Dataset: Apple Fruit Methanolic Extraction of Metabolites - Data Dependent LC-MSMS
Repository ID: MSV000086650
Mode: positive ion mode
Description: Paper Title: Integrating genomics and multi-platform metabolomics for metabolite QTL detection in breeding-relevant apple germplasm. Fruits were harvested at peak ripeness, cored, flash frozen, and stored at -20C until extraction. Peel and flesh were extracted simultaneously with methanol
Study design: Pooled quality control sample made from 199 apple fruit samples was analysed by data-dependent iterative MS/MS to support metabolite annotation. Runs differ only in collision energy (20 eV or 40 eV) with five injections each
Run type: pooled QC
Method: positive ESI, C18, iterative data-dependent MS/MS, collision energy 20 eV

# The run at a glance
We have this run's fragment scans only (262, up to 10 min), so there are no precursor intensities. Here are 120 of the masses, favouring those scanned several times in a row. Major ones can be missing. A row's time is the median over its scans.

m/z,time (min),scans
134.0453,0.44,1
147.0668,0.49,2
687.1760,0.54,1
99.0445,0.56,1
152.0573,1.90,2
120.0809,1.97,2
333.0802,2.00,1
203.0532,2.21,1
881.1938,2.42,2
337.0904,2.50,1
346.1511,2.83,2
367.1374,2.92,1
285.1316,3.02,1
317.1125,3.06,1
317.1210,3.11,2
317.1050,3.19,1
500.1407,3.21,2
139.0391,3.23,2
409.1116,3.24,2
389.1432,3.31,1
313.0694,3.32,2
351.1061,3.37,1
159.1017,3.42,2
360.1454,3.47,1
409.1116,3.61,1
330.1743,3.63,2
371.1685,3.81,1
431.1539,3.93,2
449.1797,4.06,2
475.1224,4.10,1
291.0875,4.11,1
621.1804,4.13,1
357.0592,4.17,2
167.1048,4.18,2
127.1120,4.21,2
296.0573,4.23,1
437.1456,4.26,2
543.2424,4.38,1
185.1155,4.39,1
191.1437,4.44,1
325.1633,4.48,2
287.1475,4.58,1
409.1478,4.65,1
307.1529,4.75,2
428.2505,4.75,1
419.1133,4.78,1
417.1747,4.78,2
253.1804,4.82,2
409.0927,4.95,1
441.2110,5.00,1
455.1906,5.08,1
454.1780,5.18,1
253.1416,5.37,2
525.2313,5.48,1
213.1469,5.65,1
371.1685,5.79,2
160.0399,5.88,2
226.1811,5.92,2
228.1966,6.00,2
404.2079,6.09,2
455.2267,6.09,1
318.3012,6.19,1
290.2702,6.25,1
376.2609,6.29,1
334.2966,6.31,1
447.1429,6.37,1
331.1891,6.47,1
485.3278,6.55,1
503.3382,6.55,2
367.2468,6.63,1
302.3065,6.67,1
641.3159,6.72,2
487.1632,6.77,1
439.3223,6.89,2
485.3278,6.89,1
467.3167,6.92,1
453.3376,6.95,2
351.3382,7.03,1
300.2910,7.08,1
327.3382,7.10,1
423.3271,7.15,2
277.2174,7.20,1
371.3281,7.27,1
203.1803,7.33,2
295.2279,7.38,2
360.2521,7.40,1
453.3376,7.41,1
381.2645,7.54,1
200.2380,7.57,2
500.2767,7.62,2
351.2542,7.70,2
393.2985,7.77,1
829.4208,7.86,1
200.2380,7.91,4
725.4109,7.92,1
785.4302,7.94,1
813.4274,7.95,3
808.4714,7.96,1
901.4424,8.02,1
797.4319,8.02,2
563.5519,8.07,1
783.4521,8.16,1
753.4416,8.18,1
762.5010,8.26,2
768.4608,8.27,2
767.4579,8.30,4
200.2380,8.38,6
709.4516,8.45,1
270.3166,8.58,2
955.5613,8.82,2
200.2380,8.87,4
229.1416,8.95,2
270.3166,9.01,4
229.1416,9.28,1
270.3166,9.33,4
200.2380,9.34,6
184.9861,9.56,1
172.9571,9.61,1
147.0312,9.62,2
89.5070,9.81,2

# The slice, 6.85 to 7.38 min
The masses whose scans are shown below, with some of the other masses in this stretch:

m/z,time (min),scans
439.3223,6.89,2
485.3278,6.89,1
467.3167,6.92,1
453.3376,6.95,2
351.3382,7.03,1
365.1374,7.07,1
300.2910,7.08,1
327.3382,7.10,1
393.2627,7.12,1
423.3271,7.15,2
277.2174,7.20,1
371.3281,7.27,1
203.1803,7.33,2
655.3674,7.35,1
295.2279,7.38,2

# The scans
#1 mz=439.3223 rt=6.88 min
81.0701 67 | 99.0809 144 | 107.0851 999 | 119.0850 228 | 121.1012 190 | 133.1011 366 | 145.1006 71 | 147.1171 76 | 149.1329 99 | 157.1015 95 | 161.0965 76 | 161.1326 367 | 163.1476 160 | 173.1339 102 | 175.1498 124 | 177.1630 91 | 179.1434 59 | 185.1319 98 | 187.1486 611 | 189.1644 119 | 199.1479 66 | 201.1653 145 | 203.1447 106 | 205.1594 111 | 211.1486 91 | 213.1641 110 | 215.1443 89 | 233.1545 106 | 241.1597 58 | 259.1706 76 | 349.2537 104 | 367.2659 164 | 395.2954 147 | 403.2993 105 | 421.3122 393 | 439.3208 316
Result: Ion formula C29H43O3+; adduct and structure open. Estimated probability 1.00.
Assigned peaks:
81.0701 C6H9+
99.0809 C6H11O+
107.0851 C8H11+
119.0850 C9H11+
121.1012 C9H13+
133.1011 C10H13+
145.1006 C11H13+
147.1171 C11H15+
149.1329 C11H17+
157.1015 C12H13+
161.0965 C11H13O+
161.1326 C12H17+
163.1476 C12H19+
173.1339 C13H17+
179.1434 C12H19O+
185.1319 C14H17+
187.1486 C14H19+
189.1644 C14H21+
199.1479 C15H19+
201.1653 C15H21+
203.1447 C14H19O+
205.1594 C14H21O+
211.1486 C16H19+
213.1641 C16H21+
215.1443 C15H19O+
233.1545 C15H21O2+
241.1597 C17H21O+
259.1706 C17H23O2+
349.2537 C25H33O+
367.2659 C25H35O2+
395.2954 C27H39O2+
403.2993 C29H39O+
421.3122 C29H41O2+
439.3208 C29H43O3+ precursor

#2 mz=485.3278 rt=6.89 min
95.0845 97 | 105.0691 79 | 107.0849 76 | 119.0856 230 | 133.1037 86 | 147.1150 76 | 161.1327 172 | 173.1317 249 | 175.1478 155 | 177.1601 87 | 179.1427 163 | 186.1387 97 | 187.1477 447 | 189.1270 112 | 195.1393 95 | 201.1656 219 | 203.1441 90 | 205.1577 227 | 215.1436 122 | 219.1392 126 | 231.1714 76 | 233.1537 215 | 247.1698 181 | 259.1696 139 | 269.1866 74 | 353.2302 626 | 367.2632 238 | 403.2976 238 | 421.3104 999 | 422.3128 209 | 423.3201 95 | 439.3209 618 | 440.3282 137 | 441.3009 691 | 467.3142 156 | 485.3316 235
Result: Ion formula C30H45O5+; adduct and structure open. Estimated probability 0.98.
Assigned peaks:
107.0849 C8H11+
119.0856 C9H11+
161.1327 C12H17+
175.1478 C13H19+
179.1427 C12H19O+
187.1477 C14H19+
189.1270 C13H17O+
195.1393 C12H19O2+
203.1441 C14H19O+
215.1436 C15H19O+
219.1392 C14H19O2+
233.1537 C15H21O2+
247.1698 C16H23O2+
259.1696 C17H23O2+
367.2632 C25H35O2+
421.3104 C29H41O2+
439.3209 C29H43O3+
440.3282 C29H44O3+•
441.3009 C28H41O4+
467.3142 C30H43O4+
485.3316 C30H45O5+ precursor

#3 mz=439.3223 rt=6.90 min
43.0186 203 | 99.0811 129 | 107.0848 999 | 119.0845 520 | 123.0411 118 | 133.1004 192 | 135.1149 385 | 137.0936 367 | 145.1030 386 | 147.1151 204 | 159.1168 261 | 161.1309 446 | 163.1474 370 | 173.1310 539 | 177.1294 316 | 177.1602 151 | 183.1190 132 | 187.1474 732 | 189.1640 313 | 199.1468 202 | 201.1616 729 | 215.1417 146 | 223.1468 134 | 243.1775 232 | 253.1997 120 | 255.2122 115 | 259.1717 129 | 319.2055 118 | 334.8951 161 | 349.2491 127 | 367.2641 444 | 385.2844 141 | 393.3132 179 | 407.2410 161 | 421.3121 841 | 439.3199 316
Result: Best ion formula, uncertain: C29H43O3+. May be an in-source fragment.

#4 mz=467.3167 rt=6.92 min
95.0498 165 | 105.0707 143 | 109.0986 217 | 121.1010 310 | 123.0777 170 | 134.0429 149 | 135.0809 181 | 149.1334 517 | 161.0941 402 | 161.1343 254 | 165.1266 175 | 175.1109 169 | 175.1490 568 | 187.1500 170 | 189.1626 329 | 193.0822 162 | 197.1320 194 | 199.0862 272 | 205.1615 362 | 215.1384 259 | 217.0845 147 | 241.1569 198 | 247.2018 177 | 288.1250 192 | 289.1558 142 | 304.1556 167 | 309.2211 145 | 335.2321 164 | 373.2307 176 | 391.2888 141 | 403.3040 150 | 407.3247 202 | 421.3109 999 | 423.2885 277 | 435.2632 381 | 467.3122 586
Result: Losses from the precursor: CH2O2 to 421.3109. By mass alone: 149.1334 C11H17+, 121.1010 C9H13+, 105.0707 C8H9+, 95.0498 C6H7O+. No confident formula. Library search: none.

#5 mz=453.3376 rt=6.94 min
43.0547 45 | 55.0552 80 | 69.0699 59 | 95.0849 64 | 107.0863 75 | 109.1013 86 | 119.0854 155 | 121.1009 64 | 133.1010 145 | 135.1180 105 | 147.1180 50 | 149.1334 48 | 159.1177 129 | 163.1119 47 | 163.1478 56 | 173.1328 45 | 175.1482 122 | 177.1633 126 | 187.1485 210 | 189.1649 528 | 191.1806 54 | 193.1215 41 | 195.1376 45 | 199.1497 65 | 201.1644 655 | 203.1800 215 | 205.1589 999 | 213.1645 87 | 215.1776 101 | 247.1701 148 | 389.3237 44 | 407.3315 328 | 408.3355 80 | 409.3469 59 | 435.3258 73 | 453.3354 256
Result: Ion formula C30H45O3+; adduct and structure open. Estimated probability 1.00. Class: Prenol lipids.
Assigned peaks:
43.0547 C3H7+
55.0552 C4H7+
69.0699 C5H9+
95.0849 C7H11+
107.0863 C8H11+
109.1013 C8H13+
119.0854 C9H11+
121.1009 C9H13+
133.1010 C10H13+
135.1180 C10H15+
147.1180 C11H15+
149.1334 C11H17+
159.1177 C12H15+
163.1119 C11H15O+
163.1478 C12H19+
173.1328 C13H17+
175.1482 C13H19+
177.1633 C13H21+
187.1485 C14H19+
189.1649 C14H21+
191.1806 C14H23+
195.1376 C12H19O2+
199.1497 C15H19+
201.1644 C15H21+
203.1800 C15H23+
205.1589 C14H21O+
213.1645 C16H21+
247.1701 C16H23O2+
407.3315 C29H43O+
409.3469 C29H45O+
435.3258 C30H43O2+
453.3354 C30H45O3+ precursor

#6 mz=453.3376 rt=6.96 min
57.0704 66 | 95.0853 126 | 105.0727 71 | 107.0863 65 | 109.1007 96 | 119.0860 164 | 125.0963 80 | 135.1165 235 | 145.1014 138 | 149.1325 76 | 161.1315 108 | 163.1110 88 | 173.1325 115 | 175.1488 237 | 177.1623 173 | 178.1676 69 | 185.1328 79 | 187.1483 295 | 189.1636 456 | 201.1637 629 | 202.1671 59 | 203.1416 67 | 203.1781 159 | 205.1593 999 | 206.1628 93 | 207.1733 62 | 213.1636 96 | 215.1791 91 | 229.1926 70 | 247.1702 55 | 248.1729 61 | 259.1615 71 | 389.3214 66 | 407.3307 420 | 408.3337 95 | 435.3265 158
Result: Ion formula C30H45O3+; adduct and structure open. Estimated probability 1.00.
Assigned peaks:
57.0704 C4H9+
95.0853 C7H11+
107.0863 C8H11+
109.1007 C8H13+
119.0860 C9H11+
125.0963 C8H13O+
135.1165 C10H15+
145.1014 C11H13+
149.1325 C11H17+
173.1325 C13H17+
175.1488 C13H19+
185.1328 C14H17+
187.1483 C14H19+
189.1636 C14H21+
201.1637 C15H21+
205.1593 C14H21O+
213.1636 C16H21+
215.1791 C16H23+
247.1702 C16H23O2+
389.3214 C29H41+
407.3307 C29H43O+
435.3265 C30H43O2+

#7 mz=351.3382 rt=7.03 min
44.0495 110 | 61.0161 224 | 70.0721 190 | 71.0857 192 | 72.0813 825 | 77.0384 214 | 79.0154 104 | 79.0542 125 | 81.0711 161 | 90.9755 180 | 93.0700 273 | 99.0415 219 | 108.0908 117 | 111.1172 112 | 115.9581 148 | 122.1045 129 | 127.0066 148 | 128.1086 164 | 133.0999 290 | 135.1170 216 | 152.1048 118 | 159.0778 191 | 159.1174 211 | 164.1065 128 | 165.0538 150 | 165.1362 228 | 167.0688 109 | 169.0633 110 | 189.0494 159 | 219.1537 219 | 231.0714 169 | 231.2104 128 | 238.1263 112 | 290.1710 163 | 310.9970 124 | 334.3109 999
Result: C22H43N2O+; most likely C22H42N2O as [M+H]+. No structure assigned.

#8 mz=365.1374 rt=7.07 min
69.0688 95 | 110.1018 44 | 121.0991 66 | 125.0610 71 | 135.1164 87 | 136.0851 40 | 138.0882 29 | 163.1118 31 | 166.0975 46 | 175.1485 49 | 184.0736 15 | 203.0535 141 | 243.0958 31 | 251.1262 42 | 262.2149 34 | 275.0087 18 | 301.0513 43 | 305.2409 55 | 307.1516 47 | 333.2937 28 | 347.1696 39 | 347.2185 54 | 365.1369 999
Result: By mass alone: 166.0975 C8H12N3O+, 135.1164 C10H15+. No confident formula. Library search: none.

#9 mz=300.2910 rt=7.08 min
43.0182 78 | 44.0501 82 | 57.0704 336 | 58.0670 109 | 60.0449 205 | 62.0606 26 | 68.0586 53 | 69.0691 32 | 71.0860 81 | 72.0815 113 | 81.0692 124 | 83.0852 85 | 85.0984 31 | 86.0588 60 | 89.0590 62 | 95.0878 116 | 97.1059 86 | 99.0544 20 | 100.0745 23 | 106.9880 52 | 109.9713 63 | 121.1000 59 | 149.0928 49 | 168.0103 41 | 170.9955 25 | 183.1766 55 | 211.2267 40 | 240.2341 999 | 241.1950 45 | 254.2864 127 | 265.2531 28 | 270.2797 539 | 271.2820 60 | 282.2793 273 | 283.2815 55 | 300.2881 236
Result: Ion formula C18H38NO2+; adduct and structure open. Estimated probability 0.97.
Assigned peaks:
43.0182 C2H3O+
44.0501 C2H6N+
57.0704 C4H9+
60.0449 C2H6NO+
71.0860 C5H11+
72.0815 C4H10N+
81.0692 C6H9+
83.0852 C6H11+
240.2341 C15H30NO+
254.2864 C17H36N+
270.2797 C17H36NO+
282.2793 C18H36NO+
300.2881 C18H38NO2+ precursor

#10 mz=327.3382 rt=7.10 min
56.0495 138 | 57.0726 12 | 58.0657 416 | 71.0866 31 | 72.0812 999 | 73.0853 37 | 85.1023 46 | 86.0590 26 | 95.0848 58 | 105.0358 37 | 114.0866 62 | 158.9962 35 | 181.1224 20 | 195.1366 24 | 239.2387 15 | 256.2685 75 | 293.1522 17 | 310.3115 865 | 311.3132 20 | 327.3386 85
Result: C20H42N2O, [M+H]+: palmitoylputrescine or an isomer (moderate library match). CCCCCCCCCCCCCCCC(=O)NCCCCN Chain, branch and double-bond positions are not determined.
Assigned peaks:
71.0866 C5H11+
72.0812 C4H10N+
85.1023 C6H13+
95.0848 C7H11+
239.2387 C16H31O+
310.3115 C20H40NO+
327.3386 C20H43N2O+ precursor

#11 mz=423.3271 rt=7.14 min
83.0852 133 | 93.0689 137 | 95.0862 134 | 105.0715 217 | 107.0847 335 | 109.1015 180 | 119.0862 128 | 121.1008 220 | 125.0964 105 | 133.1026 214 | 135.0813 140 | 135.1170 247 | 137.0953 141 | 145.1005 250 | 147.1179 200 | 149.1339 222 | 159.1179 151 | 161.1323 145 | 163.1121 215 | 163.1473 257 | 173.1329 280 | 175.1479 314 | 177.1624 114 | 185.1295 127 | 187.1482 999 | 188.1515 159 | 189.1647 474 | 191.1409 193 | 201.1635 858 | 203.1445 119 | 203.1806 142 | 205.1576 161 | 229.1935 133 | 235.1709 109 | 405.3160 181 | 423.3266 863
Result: Ion formula C29H43O2+; adduct and structure open. Estimated probability 1.00.
Assigned peaks:
83.0852 C6H11+
95.0862 C7H11+
109.1015 C8H13+
119.0862 C9H11+
121.1008 C9H13+
125.0964 C8H13O+
135.0813 C9H11O+
135.1170 C10H15+
145.1005 C11H13+
147.1179 C11H15+
159.1179 C12H15+
161.1323 C12H17+
163.1121 C11H15O+
173.1329 C13H17+
175.1479 C13H19+
187.1482 C14H19+
189.1647 C14H21+
201.1635 C15H21+
203.1445 C14H19O+
203.1806 C15H23+
235.1709 C15H23O2+
405.3160 C29H41O+
423.3266 C29H43O2+ precursor

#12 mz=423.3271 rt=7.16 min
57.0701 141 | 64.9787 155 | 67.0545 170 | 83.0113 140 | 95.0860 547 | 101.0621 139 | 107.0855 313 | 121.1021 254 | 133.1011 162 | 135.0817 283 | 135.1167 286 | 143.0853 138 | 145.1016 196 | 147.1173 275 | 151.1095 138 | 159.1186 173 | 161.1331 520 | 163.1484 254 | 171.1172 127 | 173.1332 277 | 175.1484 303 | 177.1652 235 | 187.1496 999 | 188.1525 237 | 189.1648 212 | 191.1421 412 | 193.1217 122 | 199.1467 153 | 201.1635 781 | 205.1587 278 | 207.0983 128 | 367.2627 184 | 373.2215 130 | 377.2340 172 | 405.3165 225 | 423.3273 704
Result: Best ion formula, uncertain: C29H43O2+. Estimated probability 0.79.
Assigned peaks:
57.0701 C4H9+
67.0545 C5H7+
95.0860 C7H11+
107.0855 C8H11+
121.1021 C9H13+
133.1011 C10H13+
135.0817 C9H11O+
135.1167 C10H15+
143.0853 C11H11+
145.1016 C11H13+
147.1173 C11H15+
161.1331 C12H17+
163.1484 C12H19+
171.1172 C13H15+
173.1332 C13H17+
175.1484 C13H19+
177.1652 C13H21+
187.1496 C14H19+
189.1648 C14H21+
193.1217 C12H17O2+
201.1635 C15H21+
205.1587 C14H21O+
367.2627 C25H35O2+
405.3165 C29H41O+
423.3273 C29H43O2+ precursor

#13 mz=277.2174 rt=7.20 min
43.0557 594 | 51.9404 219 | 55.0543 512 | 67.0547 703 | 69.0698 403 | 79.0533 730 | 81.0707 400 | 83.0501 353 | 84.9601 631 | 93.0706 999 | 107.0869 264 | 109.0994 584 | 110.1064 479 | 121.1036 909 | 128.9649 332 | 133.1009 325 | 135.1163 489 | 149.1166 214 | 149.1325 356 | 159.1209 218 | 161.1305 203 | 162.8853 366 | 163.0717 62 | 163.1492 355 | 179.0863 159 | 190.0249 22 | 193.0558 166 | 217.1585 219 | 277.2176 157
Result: Ion formula C18H29O2+; adduct and structure open.

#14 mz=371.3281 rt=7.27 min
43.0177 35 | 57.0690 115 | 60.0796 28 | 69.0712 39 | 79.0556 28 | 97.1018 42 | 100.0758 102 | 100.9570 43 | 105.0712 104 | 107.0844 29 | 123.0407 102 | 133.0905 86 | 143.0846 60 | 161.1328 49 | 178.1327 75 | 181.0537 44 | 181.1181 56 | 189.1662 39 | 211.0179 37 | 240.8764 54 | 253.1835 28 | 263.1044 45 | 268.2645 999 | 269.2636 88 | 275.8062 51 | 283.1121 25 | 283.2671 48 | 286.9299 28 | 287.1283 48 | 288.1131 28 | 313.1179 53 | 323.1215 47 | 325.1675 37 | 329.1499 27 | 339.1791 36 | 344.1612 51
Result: Ion formula C21H43N2O3+; adduct and structure open. Estimated probability 0.95.
Assigned peaks:
57.0690 C4H9+
97.1018 C7H13+
100.0758 C5H10NO+
161.1328 C12H17+
268.2645 C17H34NO+

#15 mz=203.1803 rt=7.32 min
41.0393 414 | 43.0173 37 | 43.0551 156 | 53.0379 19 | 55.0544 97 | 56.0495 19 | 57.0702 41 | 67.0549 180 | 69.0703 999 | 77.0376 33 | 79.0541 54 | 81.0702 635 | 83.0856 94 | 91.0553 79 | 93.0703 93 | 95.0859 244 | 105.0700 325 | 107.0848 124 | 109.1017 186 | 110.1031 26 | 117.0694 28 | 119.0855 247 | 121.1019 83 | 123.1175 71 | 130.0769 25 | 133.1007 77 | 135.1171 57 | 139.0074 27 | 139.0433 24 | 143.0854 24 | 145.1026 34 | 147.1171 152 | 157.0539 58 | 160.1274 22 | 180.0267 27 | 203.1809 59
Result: Ion formula C15H23+; adduct and structure open. Estimated probability 1.00.
Assigned peaks:
41.0393 C3H5+
43.0551 C3H7+
55.0544 C4H7+
57.0702 C4H9+
67.0549 C5H7+
69.0703 C5H9+
79.0541 C6H7+
81.0702 C6H9+
83.0856 C6H11+
91.0553 C7H7+
93.0703 C7H9+
95.0859 C7H11+
105.0700 C8H9+
107.0848 C8H11+
109.1017 C8H13+
119.0855 C9H11+
121.1019 C9H13+
123.1175 C9H15+
133.1007 C10H13+
135.1171 C10H15+
147.1171 C11H15+
203.1809 C15H23+ precursor

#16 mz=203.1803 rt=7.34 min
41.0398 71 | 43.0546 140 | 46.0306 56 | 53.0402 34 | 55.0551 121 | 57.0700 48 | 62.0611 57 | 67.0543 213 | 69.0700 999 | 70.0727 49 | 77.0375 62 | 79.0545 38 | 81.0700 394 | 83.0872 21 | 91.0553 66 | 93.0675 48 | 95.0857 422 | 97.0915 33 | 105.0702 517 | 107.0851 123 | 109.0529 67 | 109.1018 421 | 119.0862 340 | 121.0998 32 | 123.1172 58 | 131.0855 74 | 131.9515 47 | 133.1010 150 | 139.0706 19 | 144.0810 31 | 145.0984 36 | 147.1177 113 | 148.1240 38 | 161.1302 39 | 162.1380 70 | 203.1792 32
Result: Ion formula C15H23+; adduct and structure open. Estimated probability 1.00.
Assigned peaks:
43.0546 C3H7+
55.0551 C4H7+
57.0700 C4H9+
67.0543 C5H7+
69.0700 C5H9+
81.0700 C6H9+
91.0553 C7H7+
95.0857 C7H11+
105.0702 C8H9+
107.0851 C8H11+
109.1018 C8H13+
119.0862 C9H11+
123.1172 C9H15+
131.0855 C10H11+
133.1010 C10H13+
147.1177 C11H15+
203.1792 C15H23+ precursor

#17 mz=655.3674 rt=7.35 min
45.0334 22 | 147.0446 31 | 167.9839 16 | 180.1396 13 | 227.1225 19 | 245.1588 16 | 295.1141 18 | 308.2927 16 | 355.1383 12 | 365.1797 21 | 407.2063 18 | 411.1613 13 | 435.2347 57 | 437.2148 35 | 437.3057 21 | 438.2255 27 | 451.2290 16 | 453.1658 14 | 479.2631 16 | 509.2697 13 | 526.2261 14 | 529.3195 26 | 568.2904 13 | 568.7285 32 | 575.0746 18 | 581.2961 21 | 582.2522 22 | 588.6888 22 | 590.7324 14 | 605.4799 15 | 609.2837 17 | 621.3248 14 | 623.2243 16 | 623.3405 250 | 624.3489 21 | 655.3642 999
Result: Losses from the precursor: CH4O to 623.3405. By mass alone: 45.0334 C2H5O+. No confident formula. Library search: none.

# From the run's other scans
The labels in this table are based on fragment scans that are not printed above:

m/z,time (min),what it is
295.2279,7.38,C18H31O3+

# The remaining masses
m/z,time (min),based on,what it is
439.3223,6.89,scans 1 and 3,C29H43O3+
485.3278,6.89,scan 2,C30H45O5+
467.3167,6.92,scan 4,unknown
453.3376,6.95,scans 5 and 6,C30H45O3+
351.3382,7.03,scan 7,probably C22H42N2O [M+H]+
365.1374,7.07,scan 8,unknown
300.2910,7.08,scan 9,C18H38NO2+
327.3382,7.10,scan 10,"tentatively palmitoylputrescine or an isomer, C20H42N2O [M+H]+"
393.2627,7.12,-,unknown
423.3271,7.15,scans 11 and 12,C29H43O2+
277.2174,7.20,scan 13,probably C18H29O2+
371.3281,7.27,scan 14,C21H43N2O3+
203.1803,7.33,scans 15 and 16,C15H23+
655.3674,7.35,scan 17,unknown